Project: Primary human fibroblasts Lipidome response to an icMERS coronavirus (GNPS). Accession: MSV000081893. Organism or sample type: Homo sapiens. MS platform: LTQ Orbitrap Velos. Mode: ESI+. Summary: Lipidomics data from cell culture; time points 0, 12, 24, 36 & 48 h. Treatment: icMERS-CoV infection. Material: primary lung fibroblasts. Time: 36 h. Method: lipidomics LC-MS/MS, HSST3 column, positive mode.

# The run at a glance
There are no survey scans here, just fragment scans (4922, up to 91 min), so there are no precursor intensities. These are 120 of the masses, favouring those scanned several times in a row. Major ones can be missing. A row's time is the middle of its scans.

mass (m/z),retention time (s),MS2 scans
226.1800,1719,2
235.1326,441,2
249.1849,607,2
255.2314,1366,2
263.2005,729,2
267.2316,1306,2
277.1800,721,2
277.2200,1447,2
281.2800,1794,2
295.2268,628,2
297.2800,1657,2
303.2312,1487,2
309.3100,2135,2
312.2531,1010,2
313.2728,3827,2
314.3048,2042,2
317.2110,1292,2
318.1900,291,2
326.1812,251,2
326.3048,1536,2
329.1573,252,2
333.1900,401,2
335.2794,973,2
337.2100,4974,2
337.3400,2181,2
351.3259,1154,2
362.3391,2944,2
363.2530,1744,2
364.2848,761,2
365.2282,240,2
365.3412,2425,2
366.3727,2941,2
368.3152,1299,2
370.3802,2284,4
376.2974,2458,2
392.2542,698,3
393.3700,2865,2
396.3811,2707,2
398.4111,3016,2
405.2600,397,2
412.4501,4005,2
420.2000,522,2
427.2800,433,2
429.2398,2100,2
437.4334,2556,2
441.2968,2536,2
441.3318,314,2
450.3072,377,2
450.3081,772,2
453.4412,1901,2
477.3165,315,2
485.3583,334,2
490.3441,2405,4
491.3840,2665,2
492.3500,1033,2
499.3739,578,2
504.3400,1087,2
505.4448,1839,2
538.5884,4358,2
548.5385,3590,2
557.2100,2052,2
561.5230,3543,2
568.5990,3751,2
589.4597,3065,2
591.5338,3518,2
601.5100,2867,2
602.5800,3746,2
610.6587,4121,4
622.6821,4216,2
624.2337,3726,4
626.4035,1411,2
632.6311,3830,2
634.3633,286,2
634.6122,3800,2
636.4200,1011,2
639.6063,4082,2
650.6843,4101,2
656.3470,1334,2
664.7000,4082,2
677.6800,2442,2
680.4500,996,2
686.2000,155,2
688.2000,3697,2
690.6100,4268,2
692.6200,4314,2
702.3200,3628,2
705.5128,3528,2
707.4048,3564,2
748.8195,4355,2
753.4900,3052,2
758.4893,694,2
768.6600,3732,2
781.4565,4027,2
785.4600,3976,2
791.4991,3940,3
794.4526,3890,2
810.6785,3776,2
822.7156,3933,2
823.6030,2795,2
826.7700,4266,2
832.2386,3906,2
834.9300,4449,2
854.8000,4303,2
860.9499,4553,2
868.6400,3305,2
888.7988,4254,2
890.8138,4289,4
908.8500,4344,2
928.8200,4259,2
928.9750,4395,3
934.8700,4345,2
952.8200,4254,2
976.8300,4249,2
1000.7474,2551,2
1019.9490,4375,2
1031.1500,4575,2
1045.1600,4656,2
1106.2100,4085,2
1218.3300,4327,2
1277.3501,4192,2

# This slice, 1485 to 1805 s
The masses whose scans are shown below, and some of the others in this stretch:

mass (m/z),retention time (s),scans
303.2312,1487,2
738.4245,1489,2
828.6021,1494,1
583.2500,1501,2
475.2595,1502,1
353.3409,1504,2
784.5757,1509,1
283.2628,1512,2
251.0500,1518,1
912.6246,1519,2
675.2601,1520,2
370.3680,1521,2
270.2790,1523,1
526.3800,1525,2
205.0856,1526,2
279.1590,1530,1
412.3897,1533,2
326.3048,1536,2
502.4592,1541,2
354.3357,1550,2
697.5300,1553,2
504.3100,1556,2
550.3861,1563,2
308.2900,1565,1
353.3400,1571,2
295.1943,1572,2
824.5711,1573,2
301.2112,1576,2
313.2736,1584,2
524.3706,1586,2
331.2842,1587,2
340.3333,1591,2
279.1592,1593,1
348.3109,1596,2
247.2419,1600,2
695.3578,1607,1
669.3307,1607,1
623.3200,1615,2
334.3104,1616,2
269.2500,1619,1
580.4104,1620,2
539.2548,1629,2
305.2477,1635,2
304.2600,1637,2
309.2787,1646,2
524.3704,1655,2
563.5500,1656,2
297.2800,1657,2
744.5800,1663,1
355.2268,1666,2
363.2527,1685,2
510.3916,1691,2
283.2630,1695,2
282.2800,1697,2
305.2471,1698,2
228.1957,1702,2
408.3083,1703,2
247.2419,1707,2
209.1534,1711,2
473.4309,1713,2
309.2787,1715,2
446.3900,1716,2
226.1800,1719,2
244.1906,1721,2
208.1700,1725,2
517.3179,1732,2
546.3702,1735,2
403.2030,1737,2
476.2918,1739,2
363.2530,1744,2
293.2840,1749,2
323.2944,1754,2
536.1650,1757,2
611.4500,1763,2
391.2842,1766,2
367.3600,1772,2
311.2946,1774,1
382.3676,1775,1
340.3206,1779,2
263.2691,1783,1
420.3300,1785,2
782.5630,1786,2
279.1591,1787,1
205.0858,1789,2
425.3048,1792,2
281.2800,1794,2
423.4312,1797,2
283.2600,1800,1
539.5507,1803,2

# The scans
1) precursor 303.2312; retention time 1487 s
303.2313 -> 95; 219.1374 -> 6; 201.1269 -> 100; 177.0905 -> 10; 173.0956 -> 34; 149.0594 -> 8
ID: Composition C20H31O2+; not identified further.
Fragment ions: 303.2313 = precursor | 219.1374 = C14H19O2+ (C6H12 lost) | 201.1269 = C14H17O+ | 177.0905 = C11H13O2+ | 173.0956 = C12H13O+ | 149.0594 = C9H9O2+

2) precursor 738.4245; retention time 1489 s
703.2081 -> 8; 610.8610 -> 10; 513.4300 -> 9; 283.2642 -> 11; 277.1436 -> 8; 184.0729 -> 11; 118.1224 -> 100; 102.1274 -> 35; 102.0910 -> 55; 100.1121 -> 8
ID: By mass alone: 118.1224 C6H16NO+, 102.1274 C6H16N+, 100.1121 C6H14N+. Formula candidates: C35H64NO15+, score 0.22. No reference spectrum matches.

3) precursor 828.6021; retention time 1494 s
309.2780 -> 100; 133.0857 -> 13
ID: Tentatively CCCCCCCCC=CCCCCCCCC(=O)OCCOCCOCCOCCOCCOCCOCCOCCOCCOCCOCCOCCO or a related isomer (C42H82O14, [M+NH4]+).
Fragment ions: 309.2780 = C20H37O2+ | 133.0857 = C6H13O3+
Structure candidates for C42H82O14 [M+NH4]+, most likely first: 0.36 CCCCCCCCC=CCCCCCCCC(=O)OCCOCCOCCOCCOCCOCCOCCOCCOCCOCCOCCOCCO | 0.13 CCCCCCCCC=CCCCCCCCC(=O)C(O)COCCOCCOCCOCCOCCOCCOCCOCCOCCOCCOCCO | 0.51 other

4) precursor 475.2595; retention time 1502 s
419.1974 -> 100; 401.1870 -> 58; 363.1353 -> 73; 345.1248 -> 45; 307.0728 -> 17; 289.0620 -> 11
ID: Precursor loses C4H8 to 419.1974. Formula candidates: C34H35O2+, score 0.44; C29H35N2O4+, score 0.25. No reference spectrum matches.

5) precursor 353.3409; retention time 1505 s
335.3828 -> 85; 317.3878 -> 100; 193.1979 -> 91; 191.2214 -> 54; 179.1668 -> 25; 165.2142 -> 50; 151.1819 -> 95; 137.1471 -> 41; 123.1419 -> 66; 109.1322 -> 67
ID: Composition C23H45O2+; not identified further. A better scan would help confirm this. Much of the strong signal is not assigned to this ion.

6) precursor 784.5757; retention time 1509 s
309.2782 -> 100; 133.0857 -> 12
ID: Likely formula C40H78O13 ([M+NH4]+, ion C40H82NO13+).
Fragment ions: 309.2782 = C20H37O2+ | 133.0857 = C6H13O3+
Structure candidates for C40H78O13 [M+NH4]+, most likely first: 0.18 CCCCCCCCC=CCCCCCCCC(=O)OCCOCCOCCOCCOCCOCCOCCOCCOCCOCCOCCO (in silico) | 0.82 other

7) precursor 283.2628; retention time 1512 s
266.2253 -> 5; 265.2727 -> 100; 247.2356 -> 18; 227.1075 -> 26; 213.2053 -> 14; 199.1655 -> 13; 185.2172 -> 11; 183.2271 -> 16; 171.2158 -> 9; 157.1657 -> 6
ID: Composition C18H35O2+; not identified further. A better scan would help confirm this. Much of the strong signal is not assigned to this ion.

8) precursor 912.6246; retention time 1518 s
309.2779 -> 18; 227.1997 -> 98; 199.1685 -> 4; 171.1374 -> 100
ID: Tentative composition C46H90NO16+.
Fragment ions: 309.2779 = C20H37O2+ | 227.1997 = C14H27O2+ | 199.1685 = C12H23O2+ | 171.1374 = C10H19O2+

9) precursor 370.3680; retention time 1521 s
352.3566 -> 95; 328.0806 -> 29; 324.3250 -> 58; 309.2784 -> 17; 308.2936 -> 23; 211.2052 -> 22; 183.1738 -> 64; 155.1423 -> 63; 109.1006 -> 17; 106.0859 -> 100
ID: Composition C23H48NO2+; not identified further.
Fragment ions: 352.3566 = C23H46NO+ (H2O lost) | 324.3250 = C21H42NO+ (C2H6O lost) | 308.2936 = C20H38NO+ | 211.2052 = C14H27O+ | 183.1738 = C12H23O+ | 155.1423 = C10H19O+ | 109.1006 = C8H13+ | 106.0859 = C4H12NO2+
Structure candidates for C23H47NO2 [M+H]+, most likely first: 0.05 CCCCCCCCCCCCCCCCCNCCCCCC(=O)O | 0.05 2-[2-hydroxyethyl(nonadec-1-enyl)amino]ethanol, CCCCCCCCCCCCCCCCCC=CN(CCO)CCO | 0.90 other

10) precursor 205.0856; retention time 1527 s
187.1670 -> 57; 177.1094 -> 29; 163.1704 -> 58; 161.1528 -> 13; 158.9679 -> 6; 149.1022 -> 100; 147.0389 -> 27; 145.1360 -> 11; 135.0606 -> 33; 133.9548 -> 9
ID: Composition C12H13O3+; not identified further. A better scan would help confirm this. Much of the strong signal is not assigned to this ion.

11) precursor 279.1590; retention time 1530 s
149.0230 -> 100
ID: [M+H]+ of C16H22O4. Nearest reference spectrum Dibutyl phthalate, CCCCOC(=O)c1ccccc1C(=O)OCCCC; the fit is partial, so an isomer is as likely.
Fragment ions: 149.0230 = C8H5O3+

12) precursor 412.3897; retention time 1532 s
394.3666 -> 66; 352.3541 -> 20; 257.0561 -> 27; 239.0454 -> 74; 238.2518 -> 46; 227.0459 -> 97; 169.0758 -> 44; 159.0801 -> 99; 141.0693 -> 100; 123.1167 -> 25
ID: By mass alone: 141.0693 C11H9+, 123.1167 C9H15+. Formula: undetermined. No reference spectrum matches.

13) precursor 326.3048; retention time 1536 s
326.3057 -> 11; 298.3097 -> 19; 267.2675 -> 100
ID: Likely formula C20H39NO2 ([M+H]+, ion C20H40NO2+).
Fragment ions: 326.3057 = precursor | 298.3097 = C19H40NO+ (CO lost) | 267.2675 = C18H35O+ (C2H5NO lost)
Structure candidates for C20H39NO2 [M+H]+, most likely first: 0.13 N-(2-oxoethyl)octadecanamide, CCCCCCCCCCCCCCCCCC(=O)NCC=O | 0.87 other

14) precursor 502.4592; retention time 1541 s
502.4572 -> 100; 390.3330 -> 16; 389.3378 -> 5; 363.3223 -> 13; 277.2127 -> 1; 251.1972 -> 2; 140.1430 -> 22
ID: Formula candidates: C33H60NO2+, score 0.79. The first would be C33H59NO2 as [M+H]+. If C33H60NO2+: fragment formulas: 390.3330 C25H44NO2+, 389.3378 C26H45O2+, 363.3223 C24H43O2+, 140.1430 C9H18N+. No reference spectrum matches.

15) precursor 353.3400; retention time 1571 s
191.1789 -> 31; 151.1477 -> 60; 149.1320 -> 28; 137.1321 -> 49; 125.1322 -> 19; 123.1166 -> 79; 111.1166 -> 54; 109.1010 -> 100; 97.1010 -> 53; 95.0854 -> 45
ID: Likely formula C23H44O2 ([M+H]+, ion C23H45O2+).
Fragment ions: 191.1789 = C14H23+ | 151.1477 = C11H19+ | 149.1320 = C11H17+ | 137.1321 = C10H17+ | 125.1322 = C9H17+ | 123.1166 = C9H15+ | 111.1166 = C8H15+ | 109.1010 = C8H13+ | 97.1010 = C7H13+ | 95.0854 = C7H11+

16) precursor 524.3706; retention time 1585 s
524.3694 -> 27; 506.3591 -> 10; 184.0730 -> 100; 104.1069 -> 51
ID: Lipid: LPC 18:0 (C26H54NO7P, [M+H]+).
Fragment ions: 524.3694 = precursor | 506.3591 = C26H53NO6P+ (H2O lost) | 184.0730 = C5H15NO4P+ | 104.1069 = C5H14NO+

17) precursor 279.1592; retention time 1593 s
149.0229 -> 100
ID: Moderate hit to Dibutyl phthalate, CCCCOC(=O)c1ccccc1C(=O)OCCCC; C16H22O4 as [M+H]+. The formula is firmer than the structure. Belongs to Benzenoids > Benzene and substituted derivatives.
Fragment ions: 149.0229 = C8H5O3+

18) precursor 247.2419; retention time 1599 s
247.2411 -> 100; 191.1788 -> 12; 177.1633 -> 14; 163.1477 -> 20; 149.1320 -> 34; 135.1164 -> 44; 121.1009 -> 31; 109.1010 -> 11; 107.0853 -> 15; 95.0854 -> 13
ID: Composition C18H31+; not identified further.
Fragment ions: 247.2411 = precursor | 191.1788 = C14H23+ (C4H8 lost) | 177.1633 = C13H21+ (C5H10 lost) | 163.1477 = C12H19+ (C6H12 lost) | 149.1320 = C11H17+ (C7H14 lost) | 135.1164 = C10H15+ | 121.1009 = C9H13+ | 109.1010 = C8H13+ | 107.0853 = C8H11+ | 95.0854 = C7H11+

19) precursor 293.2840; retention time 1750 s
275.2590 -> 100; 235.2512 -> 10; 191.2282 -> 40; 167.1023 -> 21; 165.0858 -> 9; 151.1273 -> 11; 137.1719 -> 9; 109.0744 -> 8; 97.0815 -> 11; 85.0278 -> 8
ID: Composition C20H37O+; not identified further. A better scan would help confirm this. Much of the strong signal is not assigned to this ion.

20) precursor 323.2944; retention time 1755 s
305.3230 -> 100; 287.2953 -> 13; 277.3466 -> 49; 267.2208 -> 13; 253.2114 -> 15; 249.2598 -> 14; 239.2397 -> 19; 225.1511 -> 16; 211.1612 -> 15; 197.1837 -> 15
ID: Composition C21H39O2+; not identified further. A better scan would help confirm this. Much of the strong signal is not assigned to this ion.

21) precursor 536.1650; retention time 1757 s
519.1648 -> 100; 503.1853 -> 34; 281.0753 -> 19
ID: Likely siloxane background ion. A better scan would help confirm this.

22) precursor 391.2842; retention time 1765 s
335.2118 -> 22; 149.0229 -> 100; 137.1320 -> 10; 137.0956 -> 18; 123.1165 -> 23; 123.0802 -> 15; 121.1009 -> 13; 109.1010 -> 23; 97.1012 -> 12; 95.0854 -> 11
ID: Tentative composition C24H39O4+.
Fragment ions: 149.0229 = C8H5O3+ | 137.1320 = C10H17+ | 137.0956 = C9H13O+ | 123.1165 = C9H15+ | 123.0802 = C8H11O+ | 121.1009 = C9H13+ | 109.1010 = C8H13+ | 97.1012 = C7H13+ | 95.0854 = C7H11+

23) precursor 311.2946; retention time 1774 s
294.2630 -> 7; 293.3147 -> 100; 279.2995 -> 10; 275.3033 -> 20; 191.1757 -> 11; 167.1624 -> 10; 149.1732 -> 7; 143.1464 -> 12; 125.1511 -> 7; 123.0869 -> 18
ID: Tentative composition C20H39O2+. Much of the strong signal is not assigned to this ion.

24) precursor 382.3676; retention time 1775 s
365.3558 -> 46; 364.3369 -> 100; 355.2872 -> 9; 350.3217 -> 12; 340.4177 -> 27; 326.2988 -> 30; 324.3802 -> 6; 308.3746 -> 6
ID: Tentative composition C24H48NO2+.

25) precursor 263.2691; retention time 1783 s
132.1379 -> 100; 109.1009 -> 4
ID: Tentative composition C14H35N2O2+.
Fragment ions: 132.1379 = C7H18NO+ | 109.1009 = C8H13+

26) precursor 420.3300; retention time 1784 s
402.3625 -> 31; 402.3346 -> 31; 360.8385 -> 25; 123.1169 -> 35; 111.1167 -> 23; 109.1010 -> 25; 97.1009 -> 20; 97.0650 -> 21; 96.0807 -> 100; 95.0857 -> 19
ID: By mass alone: 123.1169 C9H15+, 111.1167 C8H15+, 109.1010 C8H13+, 97.1009 C7H13+, 96.0807 C6H10N+, 95.0857 C7H11+. Formula: undetermined. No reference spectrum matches.

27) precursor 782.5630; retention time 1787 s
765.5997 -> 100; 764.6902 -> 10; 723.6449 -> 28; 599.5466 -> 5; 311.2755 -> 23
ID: Tentative composition C42H82NNaO8P+. Another ion of the same compound would help confirm this. Much of the strong signal is not assigned to this ion.

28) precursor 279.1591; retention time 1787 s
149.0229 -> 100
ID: Tentatively Dibutyl phthalate, CCCCOC(=O)c1ccccc1C(=O)OCCCC or a related isomer (C16H22O4, [M+H]+). Class: Benzene and substituted derivatives.
Fragment ions: 149.0229 = C8H5O3+

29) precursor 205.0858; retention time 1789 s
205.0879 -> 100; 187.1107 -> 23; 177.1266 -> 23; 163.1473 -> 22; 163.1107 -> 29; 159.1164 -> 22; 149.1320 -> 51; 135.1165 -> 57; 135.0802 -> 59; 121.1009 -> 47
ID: Composition C12H13O3+; not identified further.

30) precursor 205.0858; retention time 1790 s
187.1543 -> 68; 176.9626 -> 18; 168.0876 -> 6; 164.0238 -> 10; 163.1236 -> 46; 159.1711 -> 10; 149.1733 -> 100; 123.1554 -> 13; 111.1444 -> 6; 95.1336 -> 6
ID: Composition C12H13O3+; not identified further. A better scan would help confirm this. Much of the strong signal is not assigned to this ion.

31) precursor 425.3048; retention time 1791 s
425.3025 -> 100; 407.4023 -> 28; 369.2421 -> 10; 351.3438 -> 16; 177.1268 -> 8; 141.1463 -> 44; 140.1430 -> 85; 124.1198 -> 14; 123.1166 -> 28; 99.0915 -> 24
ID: Precursor loses C4H8 to 369.2421. By mass alone: 140.1430 C9H18N+, 123.1166 C9H15+, 99.0915 C5H11N2+. Formula: undetermined. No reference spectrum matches.

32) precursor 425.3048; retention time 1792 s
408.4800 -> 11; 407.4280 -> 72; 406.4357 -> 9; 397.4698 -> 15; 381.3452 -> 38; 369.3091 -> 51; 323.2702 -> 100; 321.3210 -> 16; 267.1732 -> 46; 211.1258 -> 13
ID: Tentative composition C28H41O3+.

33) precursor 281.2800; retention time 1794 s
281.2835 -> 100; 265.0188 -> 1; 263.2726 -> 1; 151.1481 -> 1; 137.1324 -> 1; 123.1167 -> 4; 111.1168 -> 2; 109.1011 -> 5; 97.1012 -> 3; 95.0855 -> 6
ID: Formula: undetermined. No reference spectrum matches.

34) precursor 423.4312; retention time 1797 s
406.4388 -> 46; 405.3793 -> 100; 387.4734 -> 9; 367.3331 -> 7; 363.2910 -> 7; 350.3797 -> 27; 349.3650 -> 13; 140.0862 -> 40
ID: Composition C27H55N2O+; not identified further. A better scan would help confirm this. Much of the strong signal is not assigned to this ion.

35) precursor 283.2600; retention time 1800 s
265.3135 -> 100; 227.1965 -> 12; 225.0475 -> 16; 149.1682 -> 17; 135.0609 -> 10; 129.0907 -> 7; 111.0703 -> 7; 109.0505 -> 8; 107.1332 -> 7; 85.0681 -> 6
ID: Tentative composition C18H35O2+. A better scan would help confirm this.

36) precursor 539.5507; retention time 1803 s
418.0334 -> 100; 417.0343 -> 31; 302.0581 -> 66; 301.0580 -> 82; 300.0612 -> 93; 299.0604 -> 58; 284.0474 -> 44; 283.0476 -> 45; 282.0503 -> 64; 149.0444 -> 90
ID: Formula: undetermined. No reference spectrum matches.

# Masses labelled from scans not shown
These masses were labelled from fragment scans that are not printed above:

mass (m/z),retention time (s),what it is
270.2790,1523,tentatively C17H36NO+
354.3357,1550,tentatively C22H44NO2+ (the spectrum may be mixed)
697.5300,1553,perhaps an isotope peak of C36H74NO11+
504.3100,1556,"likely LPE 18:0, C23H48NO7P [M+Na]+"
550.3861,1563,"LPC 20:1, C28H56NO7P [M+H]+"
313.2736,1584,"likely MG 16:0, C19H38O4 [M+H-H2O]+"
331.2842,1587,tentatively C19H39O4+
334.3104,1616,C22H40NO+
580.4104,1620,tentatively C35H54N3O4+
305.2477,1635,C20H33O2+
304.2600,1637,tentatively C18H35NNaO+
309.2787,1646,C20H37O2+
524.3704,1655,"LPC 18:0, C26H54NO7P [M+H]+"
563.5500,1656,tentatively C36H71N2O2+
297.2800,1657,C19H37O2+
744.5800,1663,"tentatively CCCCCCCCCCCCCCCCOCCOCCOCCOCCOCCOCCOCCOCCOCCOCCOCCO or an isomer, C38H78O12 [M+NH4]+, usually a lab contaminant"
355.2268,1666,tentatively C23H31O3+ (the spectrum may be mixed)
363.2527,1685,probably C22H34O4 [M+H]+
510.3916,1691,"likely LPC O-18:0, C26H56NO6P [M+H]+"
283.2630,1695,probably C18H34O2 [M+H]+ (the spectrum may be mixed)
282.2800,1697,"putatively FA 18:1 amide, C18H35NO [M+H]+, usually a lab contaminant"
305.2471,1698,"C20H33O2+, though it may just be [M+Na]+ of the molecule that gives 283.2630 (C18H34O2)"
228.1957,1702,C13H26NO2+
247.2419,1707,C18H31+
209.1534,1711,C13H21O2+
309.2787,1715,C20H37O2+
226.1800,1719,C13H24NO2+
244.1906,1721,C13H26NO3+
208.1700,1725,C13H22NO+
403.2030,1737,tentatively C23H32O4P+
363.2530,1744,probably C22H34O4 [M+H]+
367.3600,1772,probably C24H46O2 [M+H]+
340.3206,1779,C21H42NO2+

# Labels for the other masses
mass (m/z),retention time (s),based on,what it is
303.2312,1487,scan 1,C20H31O2+
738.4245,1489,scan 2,no label
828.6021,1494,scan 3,"tentatively CCCCCCCCC=CCCCCCCCC(=O)OCCOCCOCCOCCOCCOCCOCCOCCOCCOCCOCCOCCO or an isomer, C42H82O14 [M+NH4]+, usually a lab contaminant"
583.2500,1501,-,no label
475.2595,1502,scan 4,no label
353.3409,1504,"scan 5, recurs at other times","probably C23H45O2+ (the spectrum may be mixed) (perhaps background, or a peak's tail)"
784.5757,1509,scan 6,probably C40H78O13 [M+NH4]+
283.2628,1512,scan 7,probably C18H35O2+ (the spectrum may be mixed)
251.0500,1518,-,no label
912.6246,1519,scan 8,tentatively C46H90NO16+
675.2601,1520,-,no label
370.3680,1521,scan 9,C23H48NO2+
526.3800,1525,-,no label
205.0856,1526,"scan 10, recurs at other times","probably C12H13O3+ (the spectrum may be mixed) (perhaps background, or a peak's tail)"
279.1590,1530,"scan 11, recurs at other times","tentatively Dibutyl phthalate or an isomer, C16H22O4 [M+H]+, usually a lab contaminant (perhaps background, or a peak's tail)"
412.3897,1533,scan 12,no label
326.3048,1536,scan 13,probably C20H39NO2 [M+H]+
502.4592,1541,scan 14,no label
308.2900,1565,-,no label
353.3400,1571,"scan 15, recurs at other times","probably C23H44O2 [M+H]+ (perhaps background, or a peak's tail)"
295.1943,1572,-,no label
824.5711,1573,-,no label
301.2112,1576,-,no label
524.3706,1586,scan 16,"LPC 18:0, C26H54NO7P [M+H]+"
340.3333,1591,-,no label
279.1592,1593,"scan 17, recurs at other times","tentatively Dibutyl phthalate or an isomer, C16H22O4 [M+H]+, usually a lab contaminant (perhaps background, or a peak's tail)"
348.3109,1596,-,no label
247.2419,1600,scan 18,C18H31+
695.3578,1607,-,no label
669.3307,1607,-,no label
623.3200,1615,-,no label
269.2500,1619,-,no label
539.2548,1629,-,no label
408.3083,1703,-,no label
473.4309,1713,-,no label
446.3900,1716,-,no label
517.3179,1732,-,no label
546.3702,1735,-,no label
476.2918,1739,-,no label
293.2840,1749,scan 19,probably C20H37O+ (the spectrum may be mixed)
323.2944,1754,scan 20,probably C21H39O2+ (the spectrum may be mixed)
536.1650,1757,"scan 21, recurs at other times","probably a siloxane background ion (perhaps background, or a peak's tail)"
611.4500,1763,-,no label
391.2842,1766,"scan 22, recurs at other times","tentatively C24H39O4+ (perhaps background, or a peak's tail)"
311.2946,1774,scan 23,tentatively C20H39O2+ (the spectrum may be mixed)
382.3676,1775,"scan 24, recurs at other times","tentatively C24H48NO2+ (perhaps background, or a peak's tail)"
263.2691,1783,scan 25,tentatively C14H35N2O2+
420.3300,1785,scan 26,no label
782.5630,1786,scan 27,tentatively C42H82NNaO8P+ (the spectrum may be mixed)
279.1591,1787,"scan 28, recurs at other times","tentatively Dibutyl phthalate or an isomer, C16H22O4 [M+H]+, usually a lab contaminant (perhaps background, or a peak's tail)"
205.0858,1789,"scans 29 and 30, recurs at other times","probably C12H13O3+ (perhaps background, or a peak's tail)"
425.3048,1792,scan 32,tentatively C28H41O3+
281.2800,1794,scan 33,no label
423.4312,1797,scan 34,probably C27H55N2O+ (the spectrum may be mixed)
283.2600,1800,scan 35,tentatively C18H35O2+
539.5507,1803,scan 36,no label